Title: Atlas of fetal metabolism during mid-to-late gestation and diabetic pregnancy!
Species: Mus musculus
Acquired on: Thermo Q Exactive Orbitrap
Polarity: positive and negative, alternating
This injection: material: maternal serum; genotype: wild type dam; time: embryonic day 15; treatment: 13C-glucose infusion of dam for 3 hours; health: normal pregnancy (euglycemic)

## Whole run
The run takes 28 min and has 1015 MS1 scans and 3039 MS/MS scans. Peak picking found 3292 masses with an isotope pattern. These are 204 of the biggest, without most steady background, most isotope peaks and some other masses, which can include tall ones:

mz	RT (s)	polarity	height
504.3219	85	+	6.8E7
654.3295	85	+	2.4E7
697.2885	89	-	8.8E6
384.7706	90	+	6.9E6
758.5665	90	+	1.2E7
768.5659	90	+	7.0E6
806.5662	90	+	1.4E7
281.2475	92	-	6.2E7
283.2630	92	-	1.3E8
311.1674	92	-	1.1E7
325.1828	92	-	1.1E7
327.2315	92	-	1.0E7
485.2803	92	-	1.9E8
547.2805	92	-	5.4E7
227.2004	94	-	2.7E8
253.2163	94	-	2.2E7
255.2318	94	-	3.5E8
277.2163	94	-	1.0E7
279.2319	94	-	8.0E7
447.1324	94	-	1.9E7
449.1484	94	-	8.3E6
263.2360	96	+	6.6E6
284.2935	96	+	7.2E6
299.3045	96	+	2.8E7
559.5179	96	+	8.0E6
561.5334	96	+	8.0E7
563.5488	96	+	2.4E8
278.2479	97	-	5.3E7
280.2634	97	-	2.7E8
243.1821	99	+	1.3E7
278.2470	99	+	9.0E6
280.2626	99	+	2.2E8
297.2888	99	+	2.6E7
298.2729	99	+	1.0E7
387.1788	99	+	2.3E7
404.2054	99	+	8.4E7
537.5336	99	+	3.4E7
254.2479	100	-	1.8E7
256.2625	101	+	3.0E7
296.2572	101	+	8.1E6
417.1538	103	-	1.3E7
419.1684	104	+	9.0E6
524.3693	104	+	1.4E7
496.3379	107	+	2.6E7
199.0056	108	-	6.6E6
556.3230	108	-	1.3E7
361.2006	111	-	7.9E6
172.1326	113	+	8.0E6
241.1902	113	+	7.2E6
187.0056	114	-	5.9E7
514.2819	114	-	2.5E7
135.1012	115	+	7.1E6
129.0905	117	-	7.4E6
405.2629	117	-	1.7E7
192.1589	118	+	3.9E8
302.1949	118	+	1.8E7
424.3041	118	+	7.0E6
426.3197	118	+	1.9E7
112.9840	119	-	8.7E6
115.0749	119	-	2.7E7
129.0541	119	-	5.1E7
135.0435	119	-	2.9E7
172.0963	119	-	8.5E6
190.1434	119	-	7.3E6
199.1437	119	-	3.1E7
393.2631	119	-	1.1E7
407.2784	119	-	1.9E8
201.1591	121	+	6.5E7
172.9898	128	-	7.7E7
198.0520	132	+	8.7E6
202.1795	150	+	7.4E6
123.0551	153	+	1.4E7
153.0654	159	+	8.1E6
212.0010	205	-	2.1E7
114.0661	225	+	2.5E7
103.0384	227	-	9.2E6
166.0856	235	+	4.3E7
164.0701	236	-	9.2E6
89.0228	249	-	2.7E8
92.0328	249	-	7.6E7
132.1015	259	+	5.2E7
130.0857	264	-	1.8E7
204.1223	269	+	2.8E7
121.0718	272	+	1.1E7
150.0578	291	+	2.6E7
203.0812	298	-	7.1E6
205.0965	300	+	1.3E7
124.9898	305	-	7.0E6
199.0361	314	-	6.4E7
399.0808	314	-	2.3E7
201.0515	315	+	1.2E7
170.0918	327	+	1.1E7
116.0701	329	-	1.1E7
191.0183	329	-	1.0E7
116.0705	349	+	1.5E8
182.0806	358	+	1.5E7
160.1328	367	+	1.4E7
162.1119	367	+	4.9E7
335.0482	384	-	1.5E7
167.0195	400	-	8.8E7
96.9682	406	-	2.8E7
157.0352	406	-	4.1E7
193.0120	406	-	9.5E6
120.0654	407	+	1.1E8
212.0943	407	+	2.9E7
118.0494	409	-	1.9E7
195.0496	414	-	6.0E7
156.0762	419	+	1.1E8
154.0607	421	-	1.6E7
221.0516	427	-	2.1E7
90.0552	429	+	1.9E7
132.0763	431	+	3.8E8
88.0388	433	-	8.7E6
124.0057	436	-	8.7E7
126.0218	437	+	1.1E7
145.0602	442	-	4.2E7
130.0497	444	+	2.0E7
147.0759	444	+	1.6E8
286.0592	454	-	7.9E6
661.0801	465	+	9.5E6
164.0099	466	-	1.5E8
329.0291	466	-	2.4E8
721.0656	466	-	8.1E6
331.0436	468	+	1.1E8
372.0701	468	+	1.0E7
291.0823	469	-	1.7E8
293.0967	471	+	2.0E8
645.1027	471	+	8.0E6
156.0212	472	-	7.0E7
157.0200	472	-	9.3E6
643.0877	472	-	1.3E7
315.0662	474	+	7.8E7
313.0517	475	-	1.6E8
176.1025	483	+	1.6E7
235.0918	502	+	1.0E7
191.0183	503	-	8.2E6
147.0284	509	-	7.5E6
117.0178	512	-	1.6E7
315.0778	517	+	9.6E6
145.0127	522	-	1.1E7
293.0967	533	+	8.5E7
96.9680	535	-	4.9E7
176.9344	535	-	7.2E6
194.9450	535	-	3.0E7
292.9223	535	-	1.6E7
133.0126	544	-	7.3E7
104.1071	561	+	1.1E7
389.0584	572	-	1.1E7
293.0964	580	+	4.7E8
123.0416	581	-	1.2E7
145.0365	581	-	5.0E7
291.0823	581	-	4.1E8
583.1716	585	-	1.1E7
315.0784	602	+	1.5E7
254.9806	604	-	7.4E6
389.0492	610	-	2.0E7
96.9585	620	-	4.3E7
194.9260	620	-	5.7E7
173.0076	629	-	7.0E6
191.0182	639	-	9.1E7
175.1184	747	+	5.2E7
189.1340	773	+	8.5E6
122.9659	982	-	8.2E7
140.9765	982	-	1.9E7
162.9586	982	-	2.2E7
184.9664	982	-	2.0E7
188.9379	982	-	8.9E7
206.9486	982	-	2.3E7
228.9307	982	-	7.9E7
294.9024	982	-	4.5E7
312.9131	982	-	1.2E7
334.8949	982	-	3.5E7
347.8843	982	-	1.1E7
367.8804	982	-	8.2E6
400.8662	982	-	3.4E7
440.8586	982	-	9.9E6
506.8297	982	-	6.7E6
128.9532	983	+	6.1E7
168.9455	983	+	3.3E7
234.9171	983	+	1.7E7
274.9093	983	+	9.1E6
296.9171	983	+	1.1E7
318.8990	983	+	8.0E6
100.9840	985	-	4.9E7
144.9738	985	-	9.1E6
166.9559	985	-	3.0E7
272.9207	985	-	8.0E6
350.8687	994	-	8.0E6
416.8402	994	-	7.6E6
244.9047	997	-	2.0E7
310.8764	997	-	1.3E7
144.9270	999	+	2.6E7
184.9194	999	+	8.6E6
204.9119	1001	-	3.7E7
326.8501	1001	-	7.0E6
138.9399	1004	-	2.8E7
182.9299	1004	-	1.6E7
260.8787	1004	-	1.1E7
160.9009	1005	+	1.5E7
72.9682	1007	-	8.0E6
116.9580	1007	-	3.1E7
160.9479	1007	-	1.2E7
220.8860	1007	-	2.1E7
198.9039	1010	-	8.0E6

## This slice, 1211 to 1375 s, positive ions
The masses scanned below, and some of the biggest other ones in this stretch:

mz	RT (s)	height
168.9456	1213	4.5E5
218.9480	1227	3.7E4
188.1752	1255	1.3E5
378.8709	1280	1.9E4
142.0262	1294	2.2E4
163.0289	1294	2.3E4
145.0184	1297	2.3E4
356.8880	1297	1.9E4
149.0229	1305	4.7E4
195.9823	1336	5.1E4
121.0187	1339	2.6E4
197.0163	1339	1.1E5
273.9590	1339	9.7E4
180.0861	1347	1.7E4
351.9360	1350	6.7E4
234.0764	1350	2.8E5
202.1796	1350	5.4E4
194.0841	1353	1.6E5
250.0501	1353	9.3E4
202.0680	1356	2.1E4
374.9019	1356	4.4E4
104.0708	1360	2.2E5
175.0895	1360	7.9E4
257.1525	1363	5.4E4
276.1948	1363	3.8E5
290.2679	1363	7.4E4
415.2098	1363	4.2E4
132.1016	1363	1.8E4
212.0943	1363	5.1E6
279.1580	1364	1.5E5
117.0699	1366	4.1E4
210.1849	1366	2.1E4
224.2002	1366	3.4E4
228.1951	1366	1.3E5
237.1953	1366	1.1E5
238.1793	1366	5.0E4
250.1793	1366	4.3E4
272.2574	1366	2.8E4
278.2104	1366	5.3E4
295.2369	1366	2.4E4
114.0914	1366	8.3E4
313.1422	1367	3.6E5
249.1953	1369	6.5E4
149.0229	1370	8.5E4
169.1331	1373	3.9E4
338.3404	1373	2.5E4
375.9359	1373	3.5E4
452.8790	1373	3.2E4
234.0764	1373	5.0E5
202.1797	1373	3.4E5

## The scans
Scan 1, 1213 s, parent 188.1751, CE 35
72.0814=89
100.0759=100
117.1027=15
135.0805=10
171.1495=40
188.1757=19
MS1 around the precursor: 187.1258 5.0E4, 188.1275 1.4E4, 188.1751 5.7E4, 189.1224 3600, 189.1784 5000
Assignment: [M+H]+ of C9H21N3O; probably N1-Acetylspermidine, CC(=O)NCCCNCCCCN or a near isomer.
Annotated peaks:
- 72.0814: C4H10N+ loss of C5H12N2O
- 100.0759: C5H10NO+ loss of C4H12N2
- 117.1027: C5H13N2O+ loss of C4H9N
- 171.1495: C9H19N2O+ loss of NH3
- 188.1757: C9H22N3O+ precursor
Possible structures for C9H21N3O [M+H]+ (probability):
- 0.35 N1-Acetylspermidine, CC(=O)NCCCNCCCCN
- 0.65 not listed

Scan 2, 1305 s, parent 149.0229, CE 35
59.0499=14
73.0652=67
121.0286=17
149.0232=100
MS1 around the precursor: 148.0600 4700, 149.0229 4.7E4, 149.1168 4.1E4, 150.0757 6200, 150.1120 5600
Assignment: Best ion formula, uncertain: C8H5O3+. The spectrum may be mixed.

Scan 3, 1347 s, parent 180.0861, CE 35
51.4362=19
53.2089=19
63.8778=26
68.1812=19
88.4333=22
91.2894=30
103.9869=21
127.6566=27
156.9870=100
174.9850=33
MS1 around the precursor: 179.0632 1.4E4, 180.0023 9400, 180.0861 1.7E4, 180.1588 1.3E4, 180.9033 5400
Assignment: Best ion formula, uncertain: C6H14NO5+. Some main peaks are unassigned, so the spectrum may be mixed. The spectrum may be mixed.

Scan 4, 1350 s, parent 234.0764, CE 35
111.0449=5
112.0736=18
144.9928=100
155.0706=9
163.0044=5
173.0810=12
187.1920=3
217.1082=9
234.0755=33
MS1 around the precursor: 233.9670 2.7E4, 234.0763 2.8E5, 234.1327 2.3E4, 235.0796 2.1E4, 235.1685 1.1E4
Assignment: [M+Na]+ of C7H17NO4S; best candidate, uncertain: C[N+](C)(CCO)CCCS(=O)(=O)[O-]. Likely class: Organic sulfonic acids and derivatives.
Annotated peaks:
- 111.0449: C6H7O2+
- 112.0736: C4H11NNaO+ loss of C3H6O3S
- 144.9928: C3H6NaO3S+ loss of C4H11NO
- 163.0044: C3H8NaO4S+ loss of C4H9N
- 234.0755: C7H17NNaO4S+ precursor
Possible structures for C7H17NO4S [M+Na]+ (probability):
- 0.59 C[N+](C)(CCO)CCCS(=O)(=O)[O-]
- 0.41 not listed

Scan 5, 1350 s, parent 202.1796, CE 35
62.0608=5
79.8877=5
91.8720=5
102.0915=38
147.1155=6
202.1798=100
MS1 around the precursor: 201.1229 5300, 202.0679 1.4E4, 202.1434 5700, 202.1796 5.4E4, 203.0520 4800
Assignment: Likely 4-Hydroxy-1-(2-hydroxyethyl)-2,2,6,6-tetramethylpiperidine, CC1(C)CC(O)CC(C)(C)N1CCO (C11H23NO2, [M+H]+).
Annotated peaks:
- 62.0608: C2H8NO+ loss of C9H16O
- 102.0915: C5H12NO+ loss of C6H12O
- 202.1798: C11H24NO2+ precursor
Possible structures for C11H23NO2 [M+H]+ (probability):
- 0.77 4-Hydroxy-1-(2-hydroxyethyl)-2,2,6,6-tetramethylpiperidine, CC1(C)CC(O)CC(C)(C)N1CCO
- 0.23 not listed

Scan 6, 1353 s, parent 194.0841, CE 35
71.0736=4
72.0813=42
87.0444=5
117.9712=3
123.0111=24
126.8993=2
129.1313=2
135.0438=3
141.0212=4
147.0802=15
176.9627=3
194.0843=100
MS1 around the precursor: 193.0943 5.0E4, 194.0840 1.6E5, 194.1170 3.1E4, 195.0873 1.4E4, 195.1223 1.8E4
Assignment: Best ion formula, uncertain: C7H16NO3S+.
Annotated peaks:
- 72.0813: C4H10N+ loss of C3H6O3S
- 87.0444: C4H7O2+ loss of C3H9NOS
- 123.0111: C3H7O3S+ loss of C4H9N
- 194.0843: C7H16NO3S+ precursor

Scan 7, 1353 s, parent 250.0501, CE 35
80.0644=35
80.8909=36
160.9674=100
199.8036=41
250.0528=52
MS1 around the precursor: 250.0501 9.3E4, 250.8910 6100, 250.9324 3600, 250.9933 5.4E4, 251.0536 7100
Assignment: Likely inorganic or metal-containing ion.

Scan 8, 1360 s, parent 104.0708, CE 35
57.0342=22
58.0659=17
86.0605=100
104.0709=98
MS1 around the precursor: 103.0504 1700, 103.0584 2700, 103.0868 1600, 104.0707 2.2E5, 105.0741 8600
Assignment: [M+H]+ of C4H9NO2; best candidate, uncertain: 3-aminoisobutanoic acid, CC(CN)C(=O)O.
Annotated peaks:
- 57.0342: C3H5O+ loss of CH5NO
- 58.0659: C3H8N+ loss of CH2O2
- 86.0605: C4H8NO+ loss of H2O
- 104.0709: C4H10NO2+ precursor
Possible structures for C4H9NO2 [M+H]+ (probability):
- 0.62 3-aminoisobutanoic acid, CC(CN)C(=O)O
- 0.38 not listed

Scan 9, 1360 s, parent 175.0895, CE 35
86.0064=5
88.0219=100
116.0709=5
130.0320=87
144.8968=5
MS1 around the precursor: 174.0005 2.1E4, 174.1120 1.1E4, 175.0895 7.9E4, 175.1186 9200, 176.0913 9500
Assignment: [M+H]+ of C7H14N2OS; best candidate, uncertain: N,N-dimethylmorpholine-4-carbothioamide, CN(C)C(=S)N1CCOCC1.
Annotated peaks:
- 86.0064: C3H4NS+ loss of C4H11NO
- 88.0219: C3H6NS+ loss of C4H9NO
- 130.0320: C5H8NOS+ loss of C2H7N
Possible structures for C7H14N2OS [M+H]+ (probability):
- 0.59 N,N-dimethylmorpholine-4-carbothioamide, CN(C)C(=S)N1CCOCC1
- 0.41 not listed

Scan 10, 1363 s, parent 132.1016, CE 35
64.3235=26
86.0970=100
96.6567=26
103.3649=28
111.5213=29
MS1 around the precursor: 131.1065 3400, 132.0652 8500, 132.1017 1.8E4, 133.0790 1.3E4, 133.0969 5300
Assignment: Composition C6H14NO2+; not identified further. This scan alone may not settle the call. Some main peaks are unassigned, so the spectrum may be mixed.

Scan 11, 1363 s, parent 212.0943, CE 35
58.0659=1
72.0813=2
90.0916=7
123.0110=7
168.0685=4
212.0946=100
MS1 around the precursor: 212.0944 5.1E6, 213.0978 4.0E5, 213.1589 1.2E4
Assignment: Composition C7H18NO4S+; not identified further.
Annotated peaks:
- 58.0659: C3H8N+ loss of C4H10O4S
- 72.0813: C4H10N+ loss of C3H8O4S
- 90.0916: C4H12NO+ loss of C3H6O3S
- 123.0110: C3H7O3S+ loss of C4H11NO
- 168.0685: C5H14NO3S+ loss of C2H4O
- 212.0946: C7H18NO4S+ precursor

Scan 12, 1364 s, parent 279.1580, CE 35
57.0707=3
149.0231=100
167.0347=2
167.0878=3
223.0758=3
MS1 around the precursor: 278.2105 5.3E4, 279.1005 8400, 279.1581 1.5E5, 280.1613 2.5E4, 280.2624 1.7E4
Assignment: [M+H]+ of C16H22O4; a weak lead is Dibutyl phthalate, CCCCOC(=O)c1ccccc1C(=O)OCCCC or something close to it. Likely class: Benzene and substituted derivatives.
Annotated peaks:
- 149.0231: C8H5O3+ loss of C8H18O

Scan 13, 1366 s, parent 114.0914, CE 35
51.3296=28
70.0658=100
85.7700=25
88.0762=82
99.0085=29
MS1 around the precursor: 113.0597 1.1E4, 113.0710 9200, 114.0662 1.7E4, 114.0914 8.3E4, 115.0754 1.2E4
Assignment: Best ion formula, uncertain: C6H12NO+.
Annotated peaks:
- 70.0658: C4H8N+ loss of C2H4O
- 88.0762: C4H10NO+ loss of C2H2

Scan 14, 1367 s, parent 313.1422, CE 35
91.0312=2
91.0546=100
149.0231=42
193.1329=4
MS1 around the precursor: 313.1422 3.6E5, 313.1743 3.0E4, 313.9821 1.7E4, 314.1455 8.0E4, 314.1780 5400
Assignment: [M+H]+ of C19H20O4; probably Benzyl butyl phthalate, CCCCOC(=O)c1ccccc1C(=O)OCc1ccccc1 or a near isomer. Likely class: Benzene and substituted derivatives.
Annotated peaks:
- 91.0546: C7H7+
- 149.0231: C8H5O3+ loss of C11H16O

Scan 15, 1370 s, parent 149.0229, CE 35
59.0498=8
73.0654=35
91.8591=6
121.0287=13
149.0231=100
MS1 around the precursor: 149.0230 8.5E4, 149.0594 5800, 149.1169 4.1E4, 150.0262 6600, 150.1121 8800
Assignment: Best ion formula, uncertain: C8H5O3+. Possibly formed in the source.

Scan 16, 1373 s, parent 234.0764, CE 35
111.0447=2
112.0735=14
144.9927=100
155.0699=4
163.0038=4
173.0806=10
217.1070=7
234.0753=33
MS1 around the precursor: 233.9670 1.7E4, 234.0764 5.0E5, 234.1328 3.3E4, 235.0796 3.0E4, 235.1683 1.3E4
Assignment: [M+Na]+ of C7H17NO4S; best candidate, uncertain: C[N+](C)(CCO)CCCS(=O)(=O)[O-]. Likely class: Organic sulfonic acids and derivatives.
Annotated peaks:
- 112.0735: C4H11NNaO+ loss of C3H6O3S
- 144.9927: C3H6NaO3S+ loss of C4H11NO
- 234.0753: C7H17NNaO4S+ precursor
Possible structures for C7H17NO4S [M+Na]+ (probability):
- 0.59 C[N+](C)(CCO)CCCS(=O)(=O)[O-]
- 0.41 not listed

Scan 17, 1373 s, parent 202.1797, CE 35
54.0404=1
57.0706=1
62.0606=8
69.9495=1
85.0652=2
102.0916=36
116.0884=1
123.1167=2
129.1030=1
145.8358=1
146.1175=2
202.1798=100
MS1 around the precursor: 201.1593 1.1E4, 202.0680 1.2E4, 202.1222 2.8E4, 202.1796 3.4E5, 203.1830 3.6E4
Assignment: Likely 4-Hydroxy-1-(2-hydroxyethyl)-2,2,6,6-tetramethylpiperidine, CC1(C)CC(O)CC(C)(C)N1CCO (C11H23NO2, [M+H]+). Likely class: Piperidines.
Annotated peaks:
- 62.0606: C2H8NO+ loss of C9H16O
- 85.0652: C5H9O+ loss of C6H15NO
- 102.0916: C5H12NO+ loss of C6H12O
- 123.1167: C9H15+
- 146.1175: C7H16NO2+ loss of C4H8
- 202.1798: C11H24NO2+ precursor
Possible structures for C11H23NO2 [M+H]+ (probability):
- 0.78 4-Hydroxy-1-(2-hydroxyethyl)-2,2,6,6-tetramethylpiperidine, CC1(C)CC(O)CC(C)(C)N1CCO
- 0.04 1-(2-hydroxyethyl)-2,2,5,6-tetramethylpiperidin-4-ol, CC1C(O)CC(C)(C)N(CCO)C1C
- 0.04 1-(2-hydroxyethyl)-2,2,5,5-tetramethylpiperidin-4-ol, CC1(C)CN(CCO)C(C)(C)CC1O
- 0.14 not listed

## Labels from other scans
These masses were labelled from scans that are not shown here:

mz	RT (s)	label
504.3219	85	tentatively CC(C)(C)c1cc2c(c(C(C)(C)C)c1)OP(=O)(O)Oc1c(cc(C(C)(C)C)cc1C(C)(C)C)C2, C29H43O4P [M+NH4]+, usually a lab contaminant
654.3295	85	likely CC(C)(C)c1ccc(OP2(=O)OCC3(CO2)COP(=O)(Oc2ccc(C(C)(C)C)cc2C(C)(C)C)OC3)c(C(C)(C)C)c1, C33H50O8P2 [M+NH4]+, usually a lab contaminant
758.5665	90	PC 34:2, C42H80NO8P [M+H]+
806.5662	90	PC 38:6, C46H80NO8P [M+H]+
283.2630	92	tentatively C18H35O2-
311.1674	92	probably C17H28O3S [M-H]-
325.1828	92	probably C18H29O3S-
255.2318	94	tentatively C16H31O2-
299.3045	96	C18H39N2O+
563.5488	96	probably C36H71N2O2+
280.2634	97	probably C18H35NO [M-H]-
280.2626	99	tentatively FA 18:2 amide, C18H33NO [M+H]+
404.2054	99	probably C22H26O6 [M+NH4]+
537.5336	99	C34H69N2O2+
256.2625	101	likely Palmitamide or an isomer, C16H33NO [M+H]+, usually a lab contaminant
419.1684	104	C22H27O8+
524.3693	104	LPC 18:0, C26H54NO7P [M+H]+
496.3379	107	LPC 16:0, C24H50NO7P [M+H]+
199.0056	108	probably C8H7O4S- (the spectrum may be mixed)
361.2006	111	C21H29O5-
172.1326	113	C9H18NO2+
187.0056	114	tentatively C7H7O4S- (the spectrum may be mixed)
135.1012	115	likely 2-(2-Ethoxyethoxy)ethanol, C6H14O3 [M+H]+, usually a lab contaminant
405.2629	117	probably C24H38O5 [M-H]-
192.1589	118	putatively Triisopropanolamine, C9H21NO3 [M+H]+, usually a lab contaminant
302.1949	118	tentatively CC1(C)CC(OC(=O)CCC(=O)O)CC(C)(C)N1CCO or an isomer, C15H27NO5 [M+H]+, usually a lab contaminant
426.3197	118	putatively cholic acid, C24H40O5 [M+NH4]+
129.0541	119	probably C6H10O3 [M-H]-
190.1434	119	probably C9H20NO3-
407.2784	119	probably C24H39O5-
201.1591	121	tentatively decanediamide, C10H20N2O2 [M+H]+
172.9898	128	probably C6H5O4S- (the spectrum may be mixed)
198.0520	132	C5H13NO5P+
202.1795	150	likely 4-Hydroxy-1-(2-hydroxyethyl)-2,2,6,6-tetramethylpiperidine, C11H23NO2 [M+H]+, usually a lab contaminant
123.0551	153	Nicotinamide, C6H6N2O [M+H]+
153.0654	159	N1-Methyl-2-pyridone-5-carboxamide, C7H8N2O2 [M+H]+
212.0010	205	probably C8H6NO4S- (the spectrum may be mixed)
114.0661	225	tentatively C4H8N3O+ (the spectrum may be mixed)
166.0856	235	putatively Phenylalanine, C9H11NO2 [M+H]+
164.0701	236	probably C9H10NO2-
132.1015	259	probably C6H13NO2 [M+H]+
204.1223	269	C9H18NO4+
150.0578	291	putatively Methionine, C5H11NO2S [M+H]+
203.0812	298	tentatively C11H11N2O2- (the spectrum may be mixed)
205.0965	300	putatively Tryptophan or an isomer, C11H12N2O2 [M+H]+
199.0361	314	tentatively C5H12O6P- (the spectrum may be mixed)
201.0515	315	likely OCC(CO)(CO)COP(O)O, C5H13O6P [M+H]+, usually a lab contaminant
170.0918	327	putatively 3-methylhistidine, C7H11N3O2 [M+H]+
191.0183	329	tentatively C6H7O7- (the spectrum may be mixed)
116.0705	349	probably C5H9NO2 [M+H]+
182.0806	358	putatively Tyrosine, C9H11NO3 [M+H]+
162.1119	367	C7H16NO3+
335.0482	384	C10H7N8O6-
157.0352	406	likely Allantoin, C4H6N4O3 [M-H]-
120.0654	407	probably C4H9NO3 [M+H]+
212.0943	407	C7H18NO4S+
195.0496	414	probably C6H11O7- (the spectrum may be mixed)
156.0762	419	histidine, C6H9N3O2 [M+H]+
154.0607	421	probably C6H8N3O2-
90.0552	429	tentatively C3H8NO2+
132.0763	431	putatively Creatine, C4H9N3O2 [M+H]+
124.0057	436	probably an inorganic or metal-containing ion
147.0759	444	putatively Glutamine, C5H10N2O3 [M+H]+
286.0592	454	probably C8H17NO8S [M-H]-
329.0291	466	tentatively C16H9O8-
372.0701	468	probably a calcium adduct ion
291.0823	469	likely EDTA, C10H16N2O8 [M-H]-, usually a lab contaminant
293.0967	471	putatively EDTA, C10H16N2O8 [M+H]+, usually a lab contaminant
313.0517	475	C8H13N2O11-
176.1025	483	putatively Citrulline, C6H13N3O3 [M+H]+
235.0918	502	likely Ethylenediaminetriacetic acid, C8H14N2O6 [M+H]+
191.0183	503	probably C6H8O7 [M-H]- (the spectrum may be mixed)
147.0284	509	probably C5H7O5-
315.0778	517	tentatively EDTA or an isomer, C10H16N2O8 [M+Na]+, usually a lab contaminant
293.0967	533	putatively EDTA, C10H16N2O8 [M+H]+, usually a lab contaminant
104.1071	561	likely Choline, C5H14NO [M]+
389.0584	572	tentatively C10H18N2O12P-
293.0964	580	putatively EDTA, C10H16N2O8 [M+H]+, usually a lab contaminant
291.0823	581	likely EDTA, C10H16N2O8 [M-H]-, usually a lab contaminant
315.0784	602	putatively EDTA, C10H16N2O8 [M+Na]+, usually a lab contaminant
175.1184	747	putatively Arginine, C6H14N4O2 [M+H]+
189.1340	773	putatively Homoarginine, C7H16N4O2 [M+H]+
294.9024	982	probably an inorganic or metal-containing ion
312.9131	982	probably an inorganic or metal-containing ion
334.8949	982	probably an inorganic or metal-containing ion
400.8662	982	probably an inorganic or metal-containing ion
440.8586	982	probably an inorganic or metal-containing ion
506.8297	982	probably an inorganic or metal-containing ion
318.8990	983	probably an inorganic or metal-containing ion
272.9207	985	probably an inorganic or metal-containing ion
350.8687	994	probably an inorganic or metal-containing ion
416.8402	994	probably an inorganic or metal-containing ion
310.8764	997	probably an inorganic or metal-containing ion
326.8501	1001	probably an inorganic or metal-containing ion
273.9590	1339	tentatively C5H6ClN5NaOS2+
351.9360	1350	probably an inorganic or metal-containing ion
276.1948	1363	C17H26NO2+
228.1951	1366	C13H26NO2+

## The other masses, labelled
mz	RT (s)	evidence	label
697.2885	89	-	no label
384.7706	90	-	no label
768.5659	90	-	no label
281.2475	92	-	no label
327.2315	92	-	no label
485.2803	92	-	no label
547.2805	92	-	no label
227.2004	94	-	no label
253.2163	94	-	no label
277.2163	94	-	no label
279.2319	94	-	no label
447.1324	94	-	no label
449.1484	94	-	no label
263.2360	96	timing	probably [M+H-NH3]+ of the molecule that gives 280.2626 (tentatively FA 18:2 amide)
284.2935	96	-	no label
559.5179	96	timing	probably [2M+H]+ of the molecule that gives 280.2626 (tentatively FA 18:2 amide)
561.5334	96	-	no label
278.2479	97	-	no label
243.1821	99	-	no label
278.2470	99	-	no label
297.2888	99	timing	probably [M+NH4]+ of the molecule that gives 280.2626 (tentatively FA 18:2 amide)
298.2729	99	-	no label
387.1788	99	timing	probably [M+H]+ of the molecule that gives 404.2054 (C22H26O6)
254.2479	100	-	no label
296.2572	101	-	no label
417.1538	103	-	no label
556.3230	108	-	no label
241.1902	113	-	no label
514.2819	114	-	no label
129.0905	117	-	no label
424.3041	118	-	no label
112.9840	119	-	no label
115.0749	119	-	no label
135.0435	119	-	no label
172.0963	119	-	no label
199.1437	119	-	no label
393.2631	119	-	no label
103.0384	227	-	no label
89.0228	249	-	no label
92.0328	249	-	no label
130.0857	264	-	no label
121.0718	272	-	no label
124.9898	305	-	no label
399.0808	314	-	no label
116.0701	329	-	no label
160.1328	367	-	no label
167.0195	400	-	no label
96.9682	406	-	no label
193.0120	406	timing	probably [M+Cl]- of the molecule that gives 157.0352 (likely Allantoin)
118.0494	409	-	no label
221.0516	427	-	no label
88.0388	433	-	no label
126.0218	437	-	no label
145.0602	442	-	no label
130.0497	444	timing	probably [M+H-NH3]+ of the molecule that gives 147.0759 (putatively Glutamine)
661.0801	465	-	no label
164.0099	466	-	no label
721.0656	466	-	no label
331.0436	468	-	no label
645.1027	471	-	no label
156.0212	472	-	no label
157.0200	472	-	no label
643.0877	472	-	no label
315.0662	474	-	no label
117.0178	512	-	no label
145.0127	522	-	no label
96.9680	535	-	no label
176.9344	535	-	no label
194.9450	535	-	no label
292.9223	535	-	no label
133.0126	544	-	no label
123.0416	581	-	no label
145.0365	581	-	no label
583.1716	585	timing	probably [2M-H]- of the molecule that gives 291.0823 (likely EDTA), usually a lab contaminant
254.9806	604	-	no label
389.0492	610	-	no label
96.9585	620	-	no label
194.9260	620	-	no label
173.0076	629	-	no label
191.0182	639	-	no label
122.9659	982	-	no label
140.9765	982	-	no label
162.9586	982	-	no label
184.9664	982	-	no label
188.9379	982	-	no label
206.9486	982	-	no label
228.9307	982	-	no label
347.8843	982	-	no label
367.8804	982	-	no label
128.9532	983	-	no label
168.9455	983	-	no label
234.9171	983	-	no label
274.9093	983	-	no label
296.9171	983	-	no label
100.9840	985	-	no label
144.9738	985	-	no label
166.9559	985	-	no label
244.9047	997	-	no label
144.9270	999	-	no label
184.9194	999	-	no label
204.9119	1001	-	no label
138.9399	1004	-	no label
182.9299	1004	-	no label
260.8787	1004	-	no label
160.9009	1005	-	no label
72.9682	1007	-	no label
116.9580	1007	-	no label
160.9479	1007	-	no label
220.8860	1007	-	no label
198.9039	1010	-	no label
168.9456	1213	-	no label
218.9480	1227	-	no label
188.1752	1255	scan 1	likely N1-Acetylspermidine or an isomer, C9H21N3O [M+H]+
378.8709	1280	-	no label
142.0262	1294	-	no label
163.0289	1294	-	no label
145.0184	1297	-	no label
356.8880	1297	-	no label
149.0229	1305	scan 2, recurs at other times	tentatively C8H5O3+ (the spectrum may be mixed) (perhaps background, or a peak's tail)
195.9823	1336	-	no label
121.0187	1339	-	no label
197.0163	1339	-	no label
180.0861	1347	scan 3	tentatively C6H14NO5+ (the spectrum may be mixed)
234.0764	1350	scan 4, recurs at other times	tentatively C[N+](C)(CCO)CCCS(=O)(=O)[O-], C7H17NO4S [M+Na]+, usually a lab contaminant (perhaps background, or a peak's tail)
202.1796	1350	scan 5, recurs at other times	likely 4-Hydroxy-1-(2-hydroxyethyl)-2,2,6,6-tetramethylpiperidine, C11H23NO2 [M+H]+, usually a lab contaminant (perhaps background, or a peak's tail)
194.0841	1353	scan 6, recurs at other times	tentatively C7H16NO3S+ (perhaps background, or a peak's tail)
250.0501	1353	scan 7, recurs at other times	probably an inorganic or metal-containing ion (perhaps background, or a peak's tail)
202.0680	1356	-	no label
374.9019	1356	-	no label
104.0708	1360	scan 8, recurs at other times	tentatively 3-aminoisobutanoic acid, C4H9NO2 [M+H]+ (perhaps background, or a peak's tail)
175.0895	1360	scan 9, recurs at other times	tentatively N,N-dimethylmorpholine-4-carbothioamide, C7H14N2OS [M+H]+ (perhaps background, or a peak's tail)
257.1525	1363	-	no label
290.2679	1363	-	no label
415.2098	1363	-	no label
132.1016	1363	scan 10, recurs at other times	probably C6H14NO2+ (the spectrum may be mixed) (perhaps background, or a peak's tail)
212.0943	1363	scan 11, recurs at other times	C7H18NO4S+ (perhaps background, or a peak's tail)
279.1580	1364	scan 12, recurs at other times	tentatively Dibutyl phthalate or an isomer, C16H22O4 [M+H]+, usually a lab contaminant (perhaps background, or a peak's tail)
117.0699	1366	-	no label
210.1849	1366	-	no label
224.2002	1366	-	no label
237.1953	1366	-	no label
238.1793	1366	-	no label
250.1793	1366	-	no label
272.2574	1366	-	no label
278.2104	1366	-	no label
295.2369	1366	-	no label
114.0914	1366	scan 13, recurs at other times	tentatively C6H12NO+ (perhaps background, or a peak's tail)
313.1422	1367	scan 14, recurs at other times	likely Benzyl butyl phthalate or an isomer, C19H20O4 [M+H]+, usually a lab contaminant (perhaps background, or a peak's tail)
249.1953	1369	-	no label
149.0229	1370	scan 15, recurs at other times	tentatively C8H5O3+ (perhaps background, or a peak's tail)
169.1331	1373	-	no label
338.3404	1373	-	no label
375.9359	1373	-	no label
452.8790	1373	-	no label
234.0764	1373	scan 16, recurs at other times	tentatively C[N+](C)(CCO)CCCS(=O)(=O)[O-], C7H17NO4S [M+Na]+, usually a lab contaminant (perhaps background, or a peak's tail)
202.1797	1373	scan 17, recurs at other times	likely 4-Hydroxy-1-(2-hydroxyethyl)-2,2,6,6-tetramethylpiperidine, C11H23NO2 [M+H]+, usually a lab contaminant (perhaps background, or a peak's tail)

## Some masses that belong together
- At 99 s, 4 masses probably come from one molecule, tentatively FA 18:2 amide (C18H33NO): 280.2626 [M+H]+, 297.2888 [M+NH4]+, 559.5179 [2M+H]+ and 263.2360 [M+H-NH3]+.
- At 99 s, 2 masses probably come from one molecule, C22H26O6: 404.2054 [M+NH4]+ and 387.1788 [M+H]+.
- At 406 s, 2 masses probably come from one molecule, likely Allantoin (C4H6N4O3): 157.0352 [M-H]- and 193.0120 [M+Cl]-.
- At 444 s, 2 masses probably come from one molecule, putatively Glutamine (C5H10N2O3): 147.0759 [M+H]+ and 130.0497 [M+H-NH3]+.
- At 581 s, 2 masses probably come from one molecule, likely EDTA (C10H16N2O8), usually a lab contaminant: 291.0823 [M-H]- and 583.1716 [2M-H]-.